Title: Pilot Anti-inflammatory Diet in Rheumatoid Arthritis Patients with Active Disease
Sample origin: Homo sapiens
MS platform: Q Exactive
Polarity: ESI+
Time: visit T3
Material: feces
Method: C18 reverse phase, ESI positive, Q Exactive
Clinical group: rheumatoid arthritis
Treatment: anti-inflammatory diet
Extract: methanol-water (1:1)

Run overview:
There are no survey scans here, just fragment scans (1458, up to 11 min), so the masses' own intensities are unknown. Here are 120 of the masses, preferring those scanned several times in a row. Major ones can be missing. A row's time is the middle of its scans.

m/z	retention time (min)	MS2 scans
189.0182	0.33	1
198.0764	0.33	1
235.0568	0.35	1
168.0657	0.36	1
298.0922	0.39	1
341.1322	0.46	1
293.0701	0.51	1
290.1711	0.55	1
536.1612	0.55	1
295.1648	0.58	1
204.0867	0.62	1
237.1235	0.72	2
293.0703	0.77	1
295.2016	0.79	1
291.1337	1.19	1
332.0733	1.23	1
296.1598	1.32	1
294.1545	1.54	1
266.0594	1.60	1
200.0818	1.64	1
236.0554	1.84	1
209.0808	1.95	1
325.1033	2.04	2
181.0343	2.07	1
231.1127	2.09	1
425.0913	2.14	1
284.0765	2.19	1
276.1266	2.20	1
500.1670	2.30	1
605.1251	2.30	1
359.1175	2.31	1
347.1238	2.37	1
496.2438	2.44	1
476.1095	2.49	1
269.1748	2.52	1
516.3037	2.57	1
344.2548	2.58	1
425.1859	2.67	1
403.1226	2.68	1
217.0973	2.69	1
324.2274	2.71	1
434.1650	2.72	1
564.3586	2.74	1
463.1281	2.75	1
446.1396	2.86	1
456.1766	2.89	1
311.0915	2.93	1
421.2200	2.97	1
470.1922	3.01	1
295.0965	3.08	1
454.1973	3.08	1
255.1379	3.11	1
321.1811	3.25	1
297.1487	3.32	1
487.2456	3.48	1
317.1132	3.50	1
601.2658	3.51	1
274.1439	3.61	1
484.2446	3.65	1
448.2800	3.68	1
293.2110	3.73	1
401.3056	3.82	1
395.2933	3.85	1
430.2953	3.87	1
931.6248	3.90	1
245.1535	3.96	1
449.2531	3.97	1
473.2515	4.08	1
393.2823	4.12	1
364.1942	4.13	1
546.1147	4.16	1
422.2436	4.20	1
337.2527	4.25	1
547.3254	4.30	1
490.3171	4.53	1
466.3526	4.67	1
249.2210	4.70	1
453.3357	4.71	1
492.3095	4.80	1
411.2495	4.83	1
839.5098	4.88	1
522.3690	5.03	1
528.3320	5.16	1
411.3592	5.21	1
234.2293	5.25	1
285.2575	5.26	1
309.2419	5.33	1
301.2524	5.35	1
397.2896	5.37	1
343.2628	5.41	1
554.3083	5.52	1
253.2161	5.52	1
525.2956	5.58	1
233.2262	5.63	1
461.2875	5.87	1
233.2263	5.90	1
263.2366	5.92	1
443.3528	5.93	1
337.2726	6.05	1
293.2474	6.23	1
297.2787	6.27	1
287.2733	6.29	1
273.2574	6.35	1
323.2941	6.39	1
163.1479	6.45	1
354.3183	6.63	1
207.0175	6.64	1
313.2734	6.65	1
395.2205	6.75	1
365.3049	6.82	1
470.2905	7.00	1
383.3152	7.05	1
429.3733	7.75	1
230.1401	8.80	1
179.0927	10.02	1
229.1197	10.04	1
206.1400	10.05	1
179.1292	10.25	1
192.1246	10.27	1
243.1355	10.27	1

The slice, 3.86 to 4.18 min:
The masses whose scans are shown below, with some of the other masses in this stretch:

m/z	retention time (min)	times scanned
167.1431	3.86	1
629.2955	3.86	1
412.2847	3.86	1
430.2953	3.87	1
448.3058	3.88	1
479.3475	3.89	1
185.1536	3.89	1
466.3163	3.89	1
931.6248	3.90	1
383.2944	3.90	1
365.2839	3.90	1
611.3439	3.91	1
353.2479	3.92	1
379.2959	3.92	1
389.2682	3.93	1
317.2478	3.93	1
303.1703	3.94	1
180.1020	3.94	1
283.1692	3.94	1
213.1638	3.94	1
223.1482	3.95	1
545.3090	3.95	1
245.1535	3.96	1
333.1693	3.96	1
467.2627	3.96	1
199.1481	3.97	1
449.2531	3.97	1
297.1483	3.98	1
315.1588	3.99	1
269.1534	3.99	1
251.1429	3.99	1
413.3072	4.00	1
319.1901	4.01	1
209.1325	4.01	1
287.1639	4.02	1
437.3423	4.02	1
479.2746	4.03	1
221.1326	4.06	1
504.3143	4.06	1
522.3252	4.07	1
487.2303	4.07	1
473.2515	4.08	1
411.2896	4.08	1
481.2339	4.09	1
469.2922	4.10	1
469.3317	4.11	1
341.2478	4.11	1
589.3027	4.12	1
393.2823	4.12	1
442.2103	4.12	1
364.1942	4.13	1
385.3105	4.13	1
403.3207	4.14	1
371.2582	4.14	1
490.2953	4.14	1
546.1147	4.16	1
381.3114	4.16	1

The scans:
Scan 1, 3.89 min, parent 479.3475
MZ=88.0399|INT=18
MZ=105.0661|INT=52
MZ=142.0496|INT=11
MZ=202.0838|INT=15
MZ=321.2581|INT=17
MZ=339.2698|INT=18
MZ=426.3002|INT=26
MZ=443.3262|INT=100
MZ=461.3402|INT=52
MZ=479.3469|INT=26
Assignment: C27H47N2O5+; most likely C27H46N2O5 as [M+H]+. No structure assigned. (p = 0.78). Likely class: Steroids and steroid derivatives.
Peaks: m/z 479.3469 C27H47N2O5+ (precursor); m/z 443.3262 C27H43N2O3+ loss of 2 H2O; m/z 426.3002 C27H40NO3+ loss of 2 H2O + NH3; m/z 339.2698 C24H35O+; m/z 321.2581 C24H33+; m/z 142.0496 C6H8NO3+; m/z 105.0661 C3H9N2O2+; m/z 88.0399 C3H6NO2+

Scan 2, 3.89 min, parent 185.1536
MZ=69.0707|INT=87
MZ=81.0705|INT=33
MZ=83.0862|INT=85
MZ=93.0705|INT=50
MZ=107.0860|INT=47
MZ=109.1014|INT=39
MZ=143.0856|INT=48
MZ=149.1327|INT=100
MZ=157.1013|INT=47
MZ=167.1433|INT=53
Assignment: [M+H]+ of C11H20O2; probably delta-Undecalactone, CCCCCCC1CCCC(=O)O1 or a near isomer. (p = 0.78).
Peaks: m/z 167.1433 C11H19O+ loss of H2O; m/z 149.1327 C11H17+ loss of 2 H2O; m/z 109.1014 C8H13+ loss of C3H8O2; m/z 107.0860 C8H11+; m/z 93.0705 C7H9+; m/z 83.0862 C6H11+; m/z 81.0705 C6H9+; m/z 69.0707 C5H9+
Ranked candidates: delta-Undecalactone, CCCCCCC1CCCC(=O)O1 as [M+H]+, p=15%; 11-hydroxyundecanoic acid, O=C(O)CCCCCCCCCCO as [M+H-H2O]+, p=6%; CCCCCCC1(C)CCC(=O)O1 as [M+H]+, p=4%; none of these, p=75%

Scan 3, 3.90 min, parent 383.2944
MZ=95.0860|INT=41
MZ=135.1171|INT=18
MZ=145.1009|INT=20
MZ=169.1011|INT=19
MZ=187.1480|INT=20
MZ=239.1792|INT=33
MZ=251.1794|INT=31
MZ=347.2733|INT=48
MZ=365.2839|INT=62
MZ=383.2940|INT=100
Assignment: Ion formula C26H39O2+; adduct and structure open. (p = 0.99). Likely class: Steroids and steroid derivatives.
Peaks: m/z 383.2940 C26H39O2+ (precursor); m/z 365.2839 C26H37O+ loss of H2O; m/z 347.2733 C26H35+ loss of 2 H2O; m/z 251.1794 C19H23+; m/z 239.1792 C18H23+; m/z 187.1480 C14H19+; m/z 169.1011 C13H13+; m/z 145.1009 C11H13+; m/z 135.1171 C10H15+; m/z 95.0860 C7H11+
Ranked candidates: CC(=O)CCCC(C)C1CCC2C3=CC=C4CC(O)CC(O)C4(C)C3CCC21C as [M+H-H2O]+, p=11%; CC(C=CC(C)C1CC(O)C2=C3CC(O)C4CC(O)CCC4(C)C3CCC21C)CO as [M+H-2H2O]+, p=3%; none of these, p=86%

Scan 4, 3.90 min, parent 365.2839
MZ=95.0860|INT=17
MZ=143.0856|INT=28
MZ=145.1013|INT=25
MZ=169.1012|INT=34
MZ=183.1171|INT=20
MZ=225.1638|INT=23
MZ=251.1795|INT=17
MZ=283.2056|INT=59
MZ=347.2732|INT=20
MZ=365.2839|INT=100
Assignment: Ion formula C26H37O+; adduct and structure open. (p = 0.99).
Peaks: m/z 365.2839 C26H37O+ (precursor); m/z 347.2732 C26H35+ loss of H2O; m/z 283.2056 C20H27O+ loss of C6H10; m/z 251.1795 C19H23+; m/z 225.1638 C17H21+; m/z 183.1171 C14H15+; m/z 169.1012 C13H13+; m/z 145.1013 C11H13+; m/z 143.0856 C11H11+; m/z 95.0860 C7H11+

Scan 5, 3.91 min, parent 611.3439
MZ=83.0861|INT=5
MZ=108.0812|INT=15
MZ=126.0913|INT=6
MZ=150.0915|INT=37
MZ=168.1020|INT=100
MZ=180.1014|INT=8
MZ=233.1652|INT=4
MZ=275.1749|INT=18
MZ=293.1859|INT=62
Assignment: Ion formula probably C33H47N4O7+. (p = 0.83). Likely class: Tetrapyrroles and derivatives. A better scan would help confirm this.
Peaks: m/z 293.1859 C16H25N2O3+; m/z 275.1749 C16H23N2O2+; m/z 233.1652 C14H21N2O+; m/z 180.1014 C10H14NO2+; m/z 168.1020 C9H14NO2+; m/z 150.0915 C9H12NO+; m/z 126.0913 C7H12NO+; m/z 108.0812 C7H10N+; m/z 83.0861 C6H11+

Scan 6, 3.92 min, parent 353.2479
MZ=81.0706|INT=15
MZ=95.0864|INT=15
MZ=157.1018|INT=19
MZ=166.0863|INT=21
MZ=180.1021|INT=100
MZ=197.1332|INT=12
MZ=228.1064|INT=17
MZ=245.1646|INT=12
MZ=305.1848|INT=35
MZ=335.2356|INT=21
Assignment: Ion formula C24H33O2+; adduct and structure open. A better scan would help confirm this.

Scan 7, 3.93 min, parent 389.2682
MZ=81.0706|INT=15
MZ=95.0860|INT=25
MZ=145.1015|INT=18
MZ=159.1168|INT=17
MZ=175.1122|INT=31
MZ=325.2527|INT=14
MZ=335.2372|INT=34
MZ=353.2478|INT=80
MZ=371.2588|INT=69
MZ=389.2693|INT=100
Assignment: C24H37O4+; most likely C24H40O6 as [M+H-2H2O]+. No structure assigned. (p = 0.81).
Peaks: m/z 389.2693 C24H37O4+ (precursor); m/z 371.2588 C24H35O3+ loss of H2O; m/z 353.2478 C24H33O2+ loss of 2 H2O; m/z 335.2372 C24H31O+ loss of 3 H2O; m/z 325.2527 C23H33O+ loss of CH2O2 + H2O; m/z 175.1122 C12H15O+; m/z 159.1168 C12H15+; m/z 145.1015 C11H13+; m/z 95.0860 C7H11+; m/z 81.0706 C6H9+
Ranked candidates: 3beta,7alpha,12alpha-Trihydroxychol-5-en-24-oic Acid, CC(CCC(=O)O)C1CCC2C3C(O)C=C4CC(O)CCC4(C)C3CC(O)C12C as [M+H-H2O]+, p=11%; CC(CCC(=O)O)C1CCC2C3C(O)C(O)C4CC(O)CCC4(C)C3CC(O)C12C as [M+H-2H2O]+, p=5%; CC(CCC(=O)O)C1CCC2C3C(=O)C(O)C4CC(O)CCC4(C)C3CCC12C as [M+H-H2O]+, p=4%; none of these, p=80%

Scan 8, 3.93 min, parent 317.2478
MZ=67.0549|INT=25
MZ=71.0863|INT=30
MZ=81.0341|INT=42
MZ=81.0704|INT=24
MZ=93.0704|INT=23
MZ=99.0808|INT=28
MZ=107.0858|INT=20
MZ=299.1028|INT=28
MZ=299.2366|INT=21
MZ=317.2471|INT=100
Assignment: Ion formula C21H33O2+; adduct and structure open. (p = 0.99).
Peaks: m/z 317.2471 C21H33O2+ (precursor); m/z 299.2366 C21H31O+ loss of H2O; m/z 107.0858 C8H11+; m/z 99.0808 C6H11O+; m/z 93.0704 C7H9+; m/z 81.0704 C6H9+; m/z 81.0341 C5H5O+; m/z 71.0863 C5H11+; m/z 67.0549 C5H7+
Ranked candidates for C21H32O2 [M+H]+: CCCCCC(=O)C=CC=CCCCCCCCc1ccco1 (in silico), p=11%; none of these, p=89%

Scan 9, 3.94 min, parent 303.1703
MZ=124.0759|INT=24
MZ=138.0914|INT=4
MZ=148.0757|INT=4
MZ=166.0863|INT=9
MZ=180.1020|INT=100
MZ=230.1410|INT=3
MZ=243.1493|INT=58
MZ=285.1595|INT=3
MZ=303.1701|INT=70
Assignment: Ion formula C17H23N2O3+; adduct and structure open. (p = 0.97).
Peaks: m/z 303.1701 C17H23N2O3+ (precursor); m/z 243.1493 C15H19N2O+ loss of C2H4O2; m/z 180.1020 C10H14NO2+; m/z 166.0863 C9H12NO2+; m/z 124.0759 C7H10NO+

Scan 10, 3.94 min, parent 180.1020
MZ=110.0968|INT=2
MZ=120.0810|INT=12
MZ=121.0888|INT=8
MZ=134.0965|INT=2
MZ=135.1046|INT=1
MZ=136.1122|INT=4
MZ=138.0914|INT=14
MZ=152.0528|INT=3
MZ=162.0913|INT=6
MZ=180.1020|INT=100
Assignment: Ion formula C10H14NO2+; adduct and structure open. (p = 0.99).
Peaks: m/z 180.1020 C10H14NO2+ (precursor); m/z 162.0913 C10H12NO+ loss of H2O; m/z 138.0914 C8H12NO+ loss of C2H2O; m/z 136.1122 C9H14N+ loss of CO2; m/z 134.0965 C9H12N+ loss of CH2O2; m/z 121.0888 C8H11N+•; m/z 120.0810 C8H10N+ loss of C2H4O2; m/z 110.0968 C7H12N+ loss of C3H2O2

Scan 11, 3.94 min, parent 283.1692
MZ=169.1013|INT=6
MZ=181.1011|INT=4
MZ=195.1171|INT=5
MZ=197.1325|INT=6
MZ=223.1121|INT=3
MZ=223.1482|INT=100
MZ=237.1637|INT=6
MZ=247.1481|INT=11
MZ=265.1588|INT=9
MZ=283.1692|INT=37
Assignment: Ion formula C19H23O2+; adduct and structure open. (p = 1.00).
Peaks: m/z 283.1692 C19H23O2+ (precursor); m/z 265.1588 C19H21O+ loss of H2O; m/z 247.1481 C19H19+ loss of 2 H2O; m/z 237.1637 C18H21+ loss of CH2O2; m/z 223.1482 C17H19+ loss of C2H4O2; m/z 197.1325 C15H17+ loss of C4H6O2; m/z 195.1171 C15H15+ loss of C4H8O2; m/z 181.1011 C14H13+; m/z 169.1013 C13H13+

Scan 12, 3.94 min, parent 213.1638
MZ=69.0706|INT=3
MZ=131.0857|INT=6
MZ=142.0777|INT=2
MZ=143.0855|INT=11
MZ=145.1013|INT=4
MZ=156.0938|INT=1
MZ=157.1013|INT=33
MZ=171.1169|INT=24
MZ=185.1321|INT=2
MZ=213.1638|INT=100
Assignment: Ion formula C16H21+; adduct and structure open. May be an in-source fragment. (p = 1.00).
Peaks: m/z 213.1638 C16H21+ (precursor); m/z 185.1321 C14H17+ loss of C2H4; m/z 171.1169 C13H15+ loss of C3H6; m/z 157.1013 C12H13+ loss of C4H8; m/z 145.1013 C11H13+ loss of C5H8; m/z 143.0855 C11H11+ loss of C5H10; m/z 131.0857 C10H11+ loss of C6H10; m/z 69.0706 C5H9+

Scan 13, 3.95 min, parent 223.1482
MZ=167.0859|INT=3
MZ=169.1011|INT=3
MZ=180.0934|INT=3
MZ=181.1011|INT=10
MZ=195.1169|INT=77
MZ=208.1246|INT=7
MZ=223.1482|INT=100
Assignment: Ion formula C17H19+; adduct and structure open. (p = 0.99).
Peaks: m/z 223.1482 C17H19+ (precursor); m/z 195.1169 C15H15+ loss of C2H4; m/z 181.1011 C14H13+ loss of C3H6; m/z 167.0859 C13H11+ loss of C4H8

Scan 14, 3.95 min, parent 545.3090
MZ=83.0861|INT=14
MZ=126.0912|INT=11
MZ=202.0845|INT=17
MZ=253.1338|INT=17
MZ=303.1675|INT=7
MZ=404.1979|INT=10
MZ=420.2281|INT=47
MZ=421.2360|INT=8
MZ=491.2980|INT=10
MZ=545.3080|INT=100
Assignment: Fragments with one fitting formula: 83.0861 C6H11+. No confident formula. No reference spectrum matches.

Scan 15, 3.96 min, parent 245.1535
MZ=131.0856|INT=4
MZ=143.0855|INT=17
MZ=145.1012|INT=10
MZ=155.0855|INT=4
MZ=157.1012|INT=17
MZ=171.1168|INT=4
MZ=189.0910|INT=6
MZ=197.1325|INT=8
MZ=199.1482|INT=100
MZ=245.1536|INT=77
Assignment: Ion formula C16H21O2+; adduct and structure open. (p = 1.00).
Peaks: m/z 245.1536 C16H21O2+ (precursor); m/z 199.1482 C15H19+ loss of CH2O2; m/z 197.1325 C15H17+ loss of CH4O2; m/z 189.0910 C12H13O2+ loss of C4H8; m/z 157.1012 C12H13+ loss of C4H8O2; m/z 155.0855 C12H11+ loss of C4H10O2; m/z 145.1012 C11H13+; m/z 143.0855 C11H11+

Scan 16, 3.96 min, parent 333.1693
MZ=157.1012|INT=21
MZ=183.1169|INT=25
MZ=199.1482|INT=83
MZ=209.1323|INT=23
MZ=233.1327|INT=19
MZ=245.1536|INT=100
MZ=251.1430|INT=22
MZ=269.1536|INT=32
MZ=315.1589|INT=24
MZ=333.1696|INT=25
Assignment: Ion formula C19H25O5+; adduct and structure open. (p = 0.99).
Peaks: m/z 333.1696 C19H25O5+ (precursor); m/z 315.1589 C19H23O4+ loss of H2O; m/z 269.1536 C18H21O2+ loss of CH2O2 + H2O; m/z 251.1430 C18H19O+; m/z 245.1536 C16H21O2+ loss of C3H4O3; m/z 233.1327 C18H17+; m/z 209.1323 C16H17+; m/z 199.1482 C15H19+; m/z 183.1169 C14H15+; m/z 157.1012 C12H13+

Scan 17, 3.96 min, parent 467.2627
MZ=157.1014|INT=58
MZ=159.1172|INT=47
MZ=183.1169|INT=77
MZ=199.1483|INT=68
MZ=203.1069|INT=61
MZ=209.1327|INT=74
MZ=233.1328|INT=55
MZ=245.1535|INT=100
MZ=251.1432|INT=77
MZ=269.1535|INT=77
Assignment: C25H39O8+; most likely C25H38O8 as [M+H]+. No structure assigned. (p = 0.94).
Peaks: m/z 251.1432 C18H19O+; m/z 245.1535 C16H21O2+; m/z 233.1328 C18H17+; m/z 209.1327 C16H17+; m/z 203.1069 C13H15O2+; m/z 199.1483 C15H19+; m/z 183.1169 C14H15+; m/z 159.1172 C12H15+; m/z 157.1014 C12H13+

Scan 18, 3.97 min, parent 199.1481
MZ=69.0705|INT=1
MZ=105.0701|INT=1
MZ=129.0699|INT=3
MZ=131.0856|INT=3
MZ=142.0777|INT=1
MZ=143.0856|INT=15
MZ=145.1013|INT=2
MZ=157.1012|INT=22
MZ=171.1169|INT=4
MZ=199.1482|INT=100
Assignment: Ion formula C15H19+; adduct and structure open. (p = 1.00).
Peaks: m/z 199.1482 C15H19+ (precursor); m/z 171.1169 C13H15+ loss of C2H4; m/z 157.1012 C12H13+ loss of C3H6; m/z 145.1013 C11H13+ loss of C4H6; m/z 143.0856 C11H11+ loss of C4H8; m/z 131.0856 C10H11+ loss of C5H8; m/z 129.0699 C10H9+ loss of C5H10; m/z 105.0701 C8H9+ loss of C7H10; m/z 69.0705 C5H9+

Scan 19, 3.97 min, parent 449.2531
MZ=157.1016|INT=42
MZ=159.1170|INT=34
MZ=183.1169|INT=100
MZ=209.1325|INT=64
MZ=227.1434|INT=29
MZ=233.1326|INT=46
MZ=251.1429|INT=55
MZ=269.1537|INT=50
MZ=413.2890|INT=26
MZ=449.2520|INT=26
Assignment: Comes out with scan 17, and the two masses fit one molecule, C25H38O8, as [M+H]+ there and [M+H-H2O]+ here. Without that clue: [M+H]+ of C25H36O7; a weak lead is CCC(C)(C)C(=O)OC1CC(C(=O)O)C=C2C=CC(C)C(CCC3CC(O)CC(=O)O3)C21 or something close to it. (p = 0.51).
Peaks: m/z 449.2520 C25H37O7+ (precursor); m/z 269.1537 C18H21O2+; m/z 233.1326 C18H17+; m/z 227.1434 C16H19O+; m/z 209.1325 C16H17+; m/z 183.1169 C14H15+; m/z 159.1170 C12H15+; m/z 157.1016 C12H13+
Ranked candidates for C25H36O7 [M+H]+: CCC(C)(C)C(=O)OC1CC(C(=O)O)C=C2C=CC(C)C(CCC3CC(O)CC(=O)O3)C21, p=26%; CCC(C)(C)C(=O)OC1(C(=O)O)CC=CC2=CCC(C)C(CCC3CC(O)CC(=O)O3)C21, p=5%; none of these, p=69%

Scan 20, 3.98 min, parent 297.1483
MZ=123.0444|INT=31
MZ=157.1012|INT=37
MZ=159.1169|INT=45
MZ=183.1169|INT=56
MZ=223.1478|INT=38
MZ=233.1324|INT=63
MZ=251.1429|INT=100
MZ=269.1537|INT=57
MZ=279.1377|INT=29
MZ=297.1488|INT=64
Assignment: Ion formula C19H21O3+; adduct and structure open. (p = 1.00).
Peaks: m/z 297.1488 C19H21O3+ (precursor); m/z 279.1377 C19H19O2+ loss of H2O; m/z 269.1537 C18H21O2+ loss of CO; m/z 251.1429 C18H19O+ loss of CH2O2; m/z 233.1324 C18H17+ loss of CH2O2 + H2O; m/z 223.1478 C17H19+ loss of C2H2O3; m/z 183.1169 C14H15+; m/z 159.1169 C12H15+; m/z 157.1012 C12H13+; m/z 123.0444 C7H7O2+

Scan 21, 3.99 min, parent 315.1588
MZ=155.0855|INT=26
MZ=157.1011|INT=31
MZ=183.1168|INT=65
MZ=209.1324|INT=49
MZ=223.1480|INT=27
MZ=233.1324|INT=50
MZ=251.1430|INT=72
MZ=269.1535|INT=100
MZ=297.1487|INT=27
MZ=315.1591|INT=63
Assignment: Ion formula C19H23O4+; adduct and structure open. (p = 0.99).
Peaks: m/z 315.1591 C19H23O4+ (precursor); m/z 297.1487 C19H21O3+ loss of H2O; m/z 269.1535 C18H21O2+ loss of CH2O2; m/z 251.1430 C18H19O+ loss of CH2O2 + H2O; m/z 233.1324 C18H17+; m/z 223.1480 C17H19+ loss of C2H4O4; m/z 209.1324 C16H17+; m/z 183.1168 C14H15+; m/z 157.1011 C12H13+; m/z 155.0855 C12H11+

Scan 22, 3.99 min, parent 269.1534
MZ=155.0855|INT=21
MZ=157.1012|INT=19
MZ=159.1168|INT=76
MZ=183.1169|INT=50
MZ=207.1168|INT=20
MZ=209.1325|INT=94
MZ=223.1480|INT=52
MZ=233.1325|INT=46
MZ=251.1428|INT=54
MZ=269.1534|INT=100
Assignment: Ion formula C18H21O2+; adduct and structure open. (p = 0.99).
Peaks: m/z 269.1534 C18H21O2+ (precursor); m/z 251.1428 C18H19O+ loss of H2O; m/z 233.1325 C18H17+ loss of 2 H2O; m/z 223.1480 C17H19+ loss of CH2O2; m/z 209.1325 C16H17+ loss of C2H4O2; m/z 207.1168 C16H15+ loss of C2H6O2; m/z 183.1169 C14H15+ loss of C4H6O2; m/z 159.1168 C12H15+; m/z 157.1012 C12H13+; m/z 155.0855 C12H11+

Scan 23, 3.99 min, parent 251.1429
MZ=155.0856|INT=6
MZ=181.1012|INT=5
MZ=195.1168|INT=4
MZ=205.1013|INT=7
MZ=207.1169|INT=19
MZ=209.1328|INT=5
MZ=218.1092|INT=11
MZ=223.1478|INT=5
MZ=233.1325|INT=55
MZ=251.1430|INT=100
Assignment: Ion formula C18H19O+; adduct and structure open. (p = 0.96).
Peaks: m/z 251.1430 C18H19O+ (precursor); m/z 233.1325 C18H17+ loss of H2O; m/z 223.1478 C17H19+ loss of CO; m/z 218.1092 C17H14+•; m/z 209.1328 C16H17+ loss of C2H2O; m/z 207.1169 C16H15+ loss of C2H4O; m/z 205.1013 C16H13+ loss of C2H6O; m/z 195.1168 C15H15+ loss of C3H4O; m/z 181.1012 C14H13+ loss of C4H6O; m/z 155.0856 C12H11+ loss of C6H8O

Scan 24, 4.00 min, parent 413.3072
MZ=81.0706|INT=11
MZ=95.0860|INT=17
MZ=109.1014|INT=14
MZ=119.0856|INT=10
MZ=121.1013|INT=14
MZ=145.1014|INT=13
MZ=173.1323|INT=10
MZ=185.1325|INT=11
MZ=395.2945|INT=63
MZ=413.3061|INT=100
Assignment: Fragments with one fitting formula: 173.1323 C13H17+, 145.1014 C11H13+, 121.1013 C9H13+, 119.0856 C9H11+, 109.1014 C8H13+, 95.0860 C7H11+, 81.0706 C6H9+. No confident formula. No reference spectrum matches.

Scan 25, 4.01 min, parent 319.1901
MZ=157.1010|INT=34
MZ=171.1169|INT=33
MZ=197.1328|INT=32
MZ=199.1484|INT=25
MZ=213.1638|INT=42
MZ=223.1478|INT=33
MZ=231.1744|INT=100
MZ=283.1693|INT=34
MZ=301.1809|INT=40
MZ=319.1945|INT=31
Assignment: Ion formula C19H27O4+; adduct and structure open. (p = 1.00).
Peaks: m/z 319.1945 C19H27O4+ (precursor); m/z 301.1809 C19H25O3+ loss of H2O; m/z 283.1693 C19H23O2+ loss of 2 H2O; m/z 231.1744 C16H23O+ loss of C3H4O3; m/z 223.1478 C17H19+; m/z 213.1638 C16H21+; m/z 199.1484 C15H19+; m/z 197.1328 C15H17+; m/z 171.1169 C13H15+; m/z 157.1010 C12H13+

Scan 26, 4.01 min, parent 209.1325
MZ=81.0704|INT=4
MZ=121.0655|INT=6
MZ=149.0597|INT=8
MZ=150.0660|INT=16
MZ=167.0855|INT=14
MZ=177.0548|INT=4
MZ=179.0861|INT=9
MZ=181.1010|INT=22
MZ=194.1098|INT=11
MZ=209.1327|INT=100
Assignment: Ion formula C16H17+; adduct and structure open. (p = 0.91).
Peaks: m/z 209.1327 C16H17+ (precursor); m/z 194.1098 C15H14+•; m/z 181.1010 C14H13+ loss of C2H4; m/z 179.0861 C14H11+ loss of C2H6; m/z 167.0855 C13H11+ loss of C3H6; m/z 81.0704 C6H9+

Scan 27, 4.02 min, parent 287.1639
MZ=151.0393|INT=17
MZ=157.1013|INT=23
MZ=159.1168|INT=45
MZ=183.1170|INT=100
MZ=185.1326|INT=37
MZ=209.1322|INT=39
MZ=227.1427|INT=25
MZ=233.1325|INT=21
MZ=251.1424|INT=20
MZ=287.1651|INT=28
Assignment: Ion formula C18H23O3+; adduct and structure open. (p = 1.00).
Peaks: m/z 287.1651 C18H23O3+ (precursor); m/z 233.1325 C18H17+ loss of 3 H2O; m/z 227.1427 C16H19O+ loss of C2H4O2; m/z 209.1322 C16H17+ loss of C2H6O3; m/z 185.1326 C14H17+; m/z 183.1170 C14H15+; m/z 159.1168 C12H15+; m/z 157.1013 C12H13+; m/z 151.0393 C8H7O3+

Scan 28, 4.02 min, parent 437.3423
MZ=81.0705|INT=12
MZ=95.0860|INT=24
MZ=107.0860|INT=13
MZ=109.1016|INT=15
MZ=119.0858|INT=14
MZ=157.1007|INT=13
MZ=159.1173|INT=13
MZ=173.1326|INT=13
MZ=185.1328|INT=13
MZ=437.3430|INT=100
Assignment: Ion formula C30H45O2+; adduct and structure open. (p = 1.00).
Peaks: m/z 437.3430 C30H45O2+ (precursor); m/z 185.1328 C14H17+; m/z 173.1326 C13H17+; m/z 159.1173 C12H15+; m/z 157.1007 C12H13+; m/z 119.0858 C9H11+; m/z 109.1016 C8H13+; m/z 107.0860 C8H11+; m/z 95.0860 C7H11+; m/z 81.0705 C6H9+

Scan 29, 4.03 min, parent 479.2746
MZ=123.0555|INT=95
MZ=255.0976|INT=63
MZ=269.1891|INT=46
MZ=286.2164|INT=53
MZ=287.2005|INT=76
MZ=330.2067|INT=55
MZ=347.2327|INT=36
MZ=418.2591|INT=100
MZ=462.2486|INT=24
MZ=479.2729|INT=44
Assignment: Ion formula C25H39N2O7+; adduct and structure open. (p = 0.92).
Peaks: m/z 479.2729 C25H39N2O7+ (precursor); m/z 462.2486 C25H36NO7+ loss of NH3; m/z 418.2591 C24H36NO5+ loss of CH3NO2; m/z 347.2327 C20H31N2O3+; m/z 330.2067 C20H28NO3+; m/z 287.2005 C19H27O2+; m/z 286.2164 C19H28NO+; m/z 255.0976 C11H15N2O5+; m/z 123.0555 C6H7N2O+

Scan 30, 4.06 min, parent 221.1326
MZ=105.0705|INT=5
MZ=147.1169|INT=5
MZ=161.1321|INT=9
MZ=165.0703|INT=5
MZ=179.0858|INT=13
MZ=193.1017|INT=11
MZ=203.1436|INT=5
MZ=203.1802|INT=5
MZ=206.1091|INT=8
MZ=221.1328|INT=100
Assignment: Ion formula probably C17H17+. (p = 0.76).
Peaks: m/z 221.1328 C17H17+ (precursor); m/z 206.1091 C16H14+•; m/z 193.1017 C15H13+ loss of C2H4; m/z 179.0858 C14H11+ loss of C3H6; m/z 165.0703 C13H9+ loss of C4H8; m/z 105.0705 C8H9+

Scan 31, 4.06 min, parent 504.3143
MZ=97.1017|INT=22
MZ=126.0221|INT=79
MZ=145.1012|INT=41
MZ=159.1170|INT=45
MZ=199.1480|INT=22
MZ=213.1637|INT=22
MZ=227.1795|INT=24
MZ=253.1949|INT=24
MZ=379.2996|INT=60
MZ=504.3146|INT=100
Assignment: Ion formula C29H46NO4S+; adduct and structure open. This ion alone may not settle the call. (p = 0.93).
Peaks: m/z 504.3146 C29H46NO4S+ (precursor); m/z 379.2996 C27H39O+; m/z 253.1949 C19H25+; m/z 227.1795 C17H23+; m/z 213.1637 C16H21+; m/z 199.1480 C15H19+; m/z 159.1170 C12H15+; m/z 145.1012 C11H13+; m/z 126.0221 C2H8NO3S+; m/z 97.1017 C7H13+

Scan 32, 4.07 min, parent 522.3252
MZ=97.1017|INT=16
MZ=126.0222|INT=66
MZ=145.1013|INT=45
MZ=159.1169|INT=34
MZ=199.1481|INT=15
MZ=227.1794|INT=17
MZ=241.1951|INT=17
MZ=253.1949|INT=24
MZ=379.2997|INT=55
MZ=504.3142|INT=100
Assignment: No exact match. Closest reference: Taurocholic acid, CC(CCC(=O)NCCS(=O)(=O)O)C1CCC2C3C(O)CC4CC(O)CCC4(C)C3CC(O)C12C ([M+H-2H2O]+ 480.2778), shifted by +42.0470 (+C3H6). That gives C29H48NO5S+. Treat the relationship as a lead only.
Peaks: m/z 504.3142 C29H46NO4S+ loss of H2O; m/z 379.2997 C27H39O+; m/z 253.1949 C19H25+; m/z 241.1951 C18H25+; m/z 227.1794 C17H23+; m/z 199.1481 C15H19+; m/z 159.1169 C12H15+; m/z 145.1013 C11H13+; m/z 126.0222 C2H8NO3S+

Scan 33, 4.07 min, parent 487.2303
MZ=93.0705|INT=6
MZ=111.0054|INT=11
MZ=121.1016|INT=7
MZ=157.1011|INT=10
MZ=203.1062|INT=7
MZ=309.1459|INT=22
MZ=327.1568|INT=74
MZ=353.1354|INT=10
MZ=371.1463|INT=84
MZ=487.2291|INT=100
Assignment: C25H36NaO8+; most likely C25H36O8 as [M+Na]+. No structure assigned. (p = 0.93).
Peaks: m/z 487.2291 C25H36NaO8+ (precursor); m/z 371.1463 C19H24NaO6+; m/z 353.1354 C19H22NaO5+; m/z 327.1568 C18H24NaO4+; m/z 309.1459 C18H22NaO3+; m/z 203.1062 C13H15O2+; m/z 157.1011 C12H13+; m/z 121.1016 C9H13+; m/z 111.0054 C3H4NaO3+; m/z 93.0705 C7H9+

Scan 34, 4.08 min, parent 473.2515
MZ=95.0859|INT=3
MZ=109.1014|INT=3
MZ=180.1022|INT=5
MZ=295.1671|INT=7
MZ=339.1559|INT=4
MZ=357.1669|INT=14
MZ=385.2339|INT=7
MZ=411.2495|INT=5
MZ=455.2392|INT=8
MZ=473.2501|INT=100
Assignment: C25H38NaO7+; most likely C25H38O7 as [M+Na]+. No structure assigned. (p = 0.72).
Peaks: m/z 473.2501 C25H38NaO7+ (precursor); m/z 357.1669 C19H26NaO5+; m/z 295.1671 C18H24NaO2+; m/z 109.1014 C8H13+; m/z 95.0859 C7H11+
Ranked candidates for C25H38O7 [M+Na]+: CCC(C)(C)C(=O)OC1CC(C)(O)C=C2C(O)=CC(C)C(CCC3CC(O)CC(=O)O3)C21, p=19%; none of these, p=81%

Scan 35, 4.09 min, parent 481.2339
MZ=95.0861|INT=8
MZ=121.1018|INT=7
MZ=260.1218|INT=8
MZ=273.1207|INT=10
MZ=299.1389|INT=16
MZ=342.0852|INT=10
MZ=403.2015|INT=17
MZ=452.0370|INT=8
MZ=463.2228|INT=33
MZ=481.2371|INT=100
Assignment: Candidate ion formulas, none certain: C27H33N2O6+, score 0.67. Assuming C27H33N2O6+: fragments: 463.2228 C27H31N2O5+, 403.2015 C25H27N2O3+, 299.1389 C17H19N2O3+, 121.1018 C9H13+, 95.0861 C7H11+. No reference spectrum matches.

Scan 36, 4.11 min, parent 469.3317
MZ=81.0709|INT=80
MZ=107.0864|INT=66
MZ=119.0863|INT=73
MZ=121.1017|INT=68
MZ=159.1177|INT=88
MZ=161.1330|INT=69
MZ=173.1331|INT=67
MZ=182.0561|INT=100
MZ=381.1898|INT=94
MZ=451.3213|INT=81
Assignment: Ion formula C30H45O4+; adduct and structure open. (p = 0.99).
Peaks: m/z 451.3213 C30H43O3+ loss of H2O; m/z 173.1331 C13H17+; m/z 161.1330 C12H17+; m/z 159.1177 C12H15+; m/z 121.1017 C9H13+; m/z 119.0863 C9H11+; m/z 107.0864 C8H11+; m/z 81.0709 C6H9+

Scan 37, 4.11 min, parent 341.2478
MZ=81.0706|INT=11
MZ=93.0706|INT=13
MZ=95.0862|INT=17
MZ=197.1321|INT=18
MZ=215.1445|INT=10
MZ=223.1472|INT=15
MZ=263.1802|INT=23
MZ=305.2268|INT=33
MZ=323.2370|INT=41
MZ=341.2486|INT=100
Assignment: Ion formula C23H33O2+; adduct and structure open. (p = 0.98).
Peaks: m/z 341.2486 C23H33O2+ (precursor); m/z 323.2370 C23H31O+ loss of H2O; m/z 305.2268 C23H29+ loss of 2 H2O; m/z 263.1802 C20H23+; m/z 197.1321 C15H17+; m/z 95.0862 C7H11+; m/z 93.0706 C7H9+; m/z 81.0706 C6H9+
Ranked candidates for C23H36O4 [M+H-2H2O]+: Nor-3k, 7a-COOH, CC(CC(=O)O)C1CCC2C3C(O)CC4CC(=O)CCC4(C)C3CCC12C, p=17%; CC(CC=O)C1CCC2C3C(=O)CC4CC(O)CCC4(C)C3CC(O)C12C (in silico), p=4%; none of these, p=79%

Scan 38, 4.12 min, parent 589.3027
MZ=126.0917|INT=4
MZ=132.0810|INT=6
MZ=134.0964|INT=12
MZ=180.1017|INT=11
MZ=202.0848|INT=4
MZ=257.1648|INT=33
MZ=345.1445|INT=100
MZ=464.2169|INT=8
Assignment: C33H41N4O6+; most likely C33H40N4O6 as [M+H]+. No structure assigned. (p = 0.93).
Peaks: m/z 345.1445 C18H21N2O5+; m/z 257.1648 C16H21N2O+; m/z 180.1017 C10H14NO2+; m/z 134.0964 C9H12N+; m/z 132.0810 C9H10N+; m/z 126.0917 C7H12NO+
Ranked candidates for C33H40N4O6 [M+H]+: C=CC1=C(C)C(=O)NC1Cc1[nH]c(Cc2[nH]c3c(c2C)C(=O)CC3=C2NC(C(=O)O)C(C)C2CCC(=O)O)c(CC)c1C, p=33%; C=CC1=C(C)C(=O)NC1Cc1[nH]c(Cc2[nH]c3c(c2C)C(=O)CC3=C2NC(CC(=O)O)C(C)C2CC(=O)O)c(CC)c1C, p=8%; CC=C1C(Cc2[nH]c(Cc3[nH]c(CC4=NC(=O)C(CC)=C4C)c(C)c3CCC(=O)O)c(CCC(=O)O)c2C)=NC(=O)C1C, p=6%; none of these, p=53%

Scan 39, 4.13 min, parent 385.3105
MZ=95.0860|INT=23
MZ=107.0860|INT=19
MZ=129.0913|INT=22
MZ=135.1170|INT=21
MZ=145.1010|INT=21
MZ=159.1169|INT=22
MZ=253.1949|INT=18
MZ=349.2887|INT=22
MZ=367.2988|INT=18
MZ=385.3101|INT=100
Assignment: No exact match. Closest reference: 24-oxocholesterol (LMST01010133), CC(C)C(=O)CCC(C)C1CCC2C3CC=C4CC(O)CCC4(C)C3CCC12C ([M+H-H2O]+ 383.3308), shifted by +1.9793 (+O -CH2). Ion formula C26H41O2+. The scaffold is a hypothesis.
Peaks: m/z 385.3101 C26H41O2+ (precursor); m/z 367.2988 C26H39O+ loss of H2O; m/z 253.1949 C19H25+; m/z 159.1169 C12H15+; m/z 145.1010 C11H13+; m/z 135.1170 C10H15+; m/z 129.0913 C7H13O2+; m/z 107.0860 C8H11+; m/z 95.0860 C7H11+

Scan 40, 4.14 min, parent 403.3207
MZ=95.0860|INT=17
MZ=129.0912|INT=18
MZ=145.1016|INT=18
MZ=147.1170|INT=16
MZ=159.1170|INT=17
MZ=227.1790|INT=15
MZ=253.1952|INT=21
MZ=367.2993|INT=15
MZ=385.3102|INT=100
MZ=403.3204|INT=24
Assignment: Ion formula C26H43O3+; adduct and structure open. (p = 1.00).
Peaks: m/z 403.3204 C26H43O3+ (precursor); m/z 385.3102 C26H41O2+ loss of H2O; m/z 367.2993 C26H39O+ loss of 2 H2O; m/z 227.1790 C17H23+; m/z 159.1170 C12H15+; m/z 147.1170 C11H15+; m/z 145.1016 C11H13+; m/z 129.0912 C7H13O2+; m/z 95.0860 C7H11+

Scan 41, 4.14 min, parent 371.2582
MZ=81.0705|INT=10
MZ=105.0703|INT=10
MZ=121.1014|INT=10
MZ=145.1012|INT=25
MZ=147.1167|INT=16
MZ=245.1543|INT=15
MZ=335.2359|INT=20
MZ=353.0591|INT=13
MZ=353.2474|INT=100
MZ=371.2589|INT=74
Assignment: Ion formula C24H35O3+; adduct and structure open. (p = 1.00).
Peaks: m/z 371.2589 C24H35O3+ (precursor); m/z 353.2474 C24H33O2+ loss of H2O; m/z 245.1543 C16H21O2+; m/z 147.1167 C11H15+; m/z 145.1012 C11H13+; m/z 121.1014 C9H13+; m/z 105.0703 C8H9+; m/z 81.0705 C6H9+

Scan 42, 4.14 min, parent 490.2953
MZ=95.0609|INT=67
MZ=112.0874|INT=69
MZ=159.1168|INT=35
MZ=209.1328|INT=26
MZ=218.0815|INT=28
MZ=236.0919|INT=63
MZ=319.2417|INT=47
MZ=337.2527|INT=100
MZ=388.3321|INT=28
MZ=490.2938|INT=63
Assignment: Ion formula probably C31H40NO4+. This ion alone may not settle the call. (p = 0.56).
Peaks: m/z 490.2938 C31H40NO4+ (precursor); m/z 337.2527 C24H33O+; m/z 319.2417 C24H31+; m/z 236.0919 C12H14NO4+; m/z 218.0815 C12H12NO3+; m/z 209.1328 C16H17+; m/z 159.1168 C12H15+

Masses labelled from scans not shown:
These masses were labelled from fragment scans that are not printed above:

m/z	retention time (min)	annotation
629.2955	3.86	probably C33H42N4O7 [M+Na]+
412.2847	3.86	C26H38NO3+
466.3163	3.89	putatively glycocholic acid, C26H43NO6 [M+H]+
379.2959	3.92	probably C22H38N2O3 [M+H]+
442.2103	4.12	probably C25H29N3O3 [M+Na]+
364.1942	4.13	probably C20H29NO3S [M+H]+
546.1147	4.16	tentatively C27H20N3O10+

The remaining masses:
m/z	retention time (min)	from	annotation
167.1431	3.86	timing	probably [M+H-H2O]+ of the molecule that gives 185.1536 (likely delta-Undecalactone or an isomer)
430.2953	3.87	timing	probably [M+H-2H2O]+ of the molecule that gives 466.3163 (putatively glycocholic acid)
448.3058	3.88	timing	probably [M+H-H2O]+ of the molecule that gives 466.3163 (putatively glycocholic acid)
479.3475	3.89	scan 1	probably C27H46N2O5 [M+H]+
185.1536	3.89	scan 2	likely delta-Undecalactone or an isomer, C11H20O2 [M+H]+
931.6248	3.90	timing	probably [2M+H]+ of the molecule that gives 466.3163 (putatively glycocholic acid)
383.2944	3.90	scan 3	C26H39O2+
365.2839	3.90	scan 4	C26H37O+
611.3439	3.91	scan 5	tentatively C33H47N4O7+
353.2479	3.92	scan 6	probably C24H33O2+
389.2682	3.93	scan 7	probably C24H40O6 [M+H-2H2O]+
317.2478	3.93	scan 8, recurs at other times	C21H33O2+ (perhaps background, or a peak's tail)
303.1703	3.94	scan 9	C17H23N2O3+
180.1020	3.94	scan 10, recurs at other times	C10H14NO2+ (perhaps background, or a peak's tail)
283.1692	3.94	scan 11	C19H23O2+
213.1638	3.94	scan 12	C16H21+
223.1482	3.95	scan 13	C17H19+
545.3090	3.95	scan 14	not assigned
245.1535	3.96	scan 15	C16H21O2+
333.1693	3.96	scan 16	C19H25O5+
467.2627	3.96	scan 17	probably C25H38O8 [M+H]+
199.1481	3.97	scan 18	C15H19+
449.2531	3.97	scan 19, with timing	tentatively CCC(C)(C)C(=O)OC1CC(C(=O)O)C=C2C=CC(C)C(CCC3CC(O)CC(=O)O3)C21 or an isomer, C25H36O7 [M+H]+, though it may just be [M+H-H2O]+ of the molecule that gives 467.2627 (C25H38O8)
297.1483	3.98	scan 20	C19H21O3+
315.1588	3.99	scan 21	C19H23O4+
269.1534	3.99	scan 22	C18H21O2+
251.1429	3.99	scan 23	C18H19O+
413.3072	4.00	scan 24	not assigned
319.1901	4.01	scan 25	C19H27O4+
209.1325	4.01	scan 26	C16H17+
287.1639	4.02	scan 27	C18H23O3+
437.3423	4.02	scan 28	C30H45O2+
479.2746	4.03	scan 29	C25H39N2O7+
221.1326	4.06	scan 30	tentatively C17H17+
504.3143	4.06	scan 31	probably C29H46NO4S+
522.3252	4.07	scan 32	C29H48NO5S+
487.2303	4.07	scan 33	probably C25H36O8 [M+Na]+
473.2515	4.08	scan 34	probably C25H38O7 [M+Na]+
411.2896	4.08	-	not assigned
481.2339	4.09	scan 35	not assigned
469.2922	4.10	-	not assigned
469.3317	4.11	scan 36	C30H45O4+
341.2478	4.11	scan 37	C23H33O2+
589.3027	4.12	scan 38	probably C33H40N4O6 [M+H]+
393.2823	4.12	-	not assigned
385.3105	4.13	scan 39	C26H41O2+
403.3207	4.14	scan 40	C26H43O3+
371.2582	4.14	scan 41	C24H35O3+
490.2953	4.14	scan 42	tentatively C31H40NO4+
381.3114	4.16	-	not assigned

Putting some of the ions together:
- At 3.89 min, 2 masses probably come from one molecule, likely delta-Undecalactone or an isomer (C11H20O2): 185.1536 [M+H]+ and 167.1431 [M+H-H2O]+.
- At 3.89 min, 4 masses probably come from one molecule, putatively glycocholic acid (C26H43NO6): 466.3163 [M+H]+, 448.3058 [M+H-H2O]+, 430.2953 [M+H-2H2O]+ and 931.6248 [2M+H]+.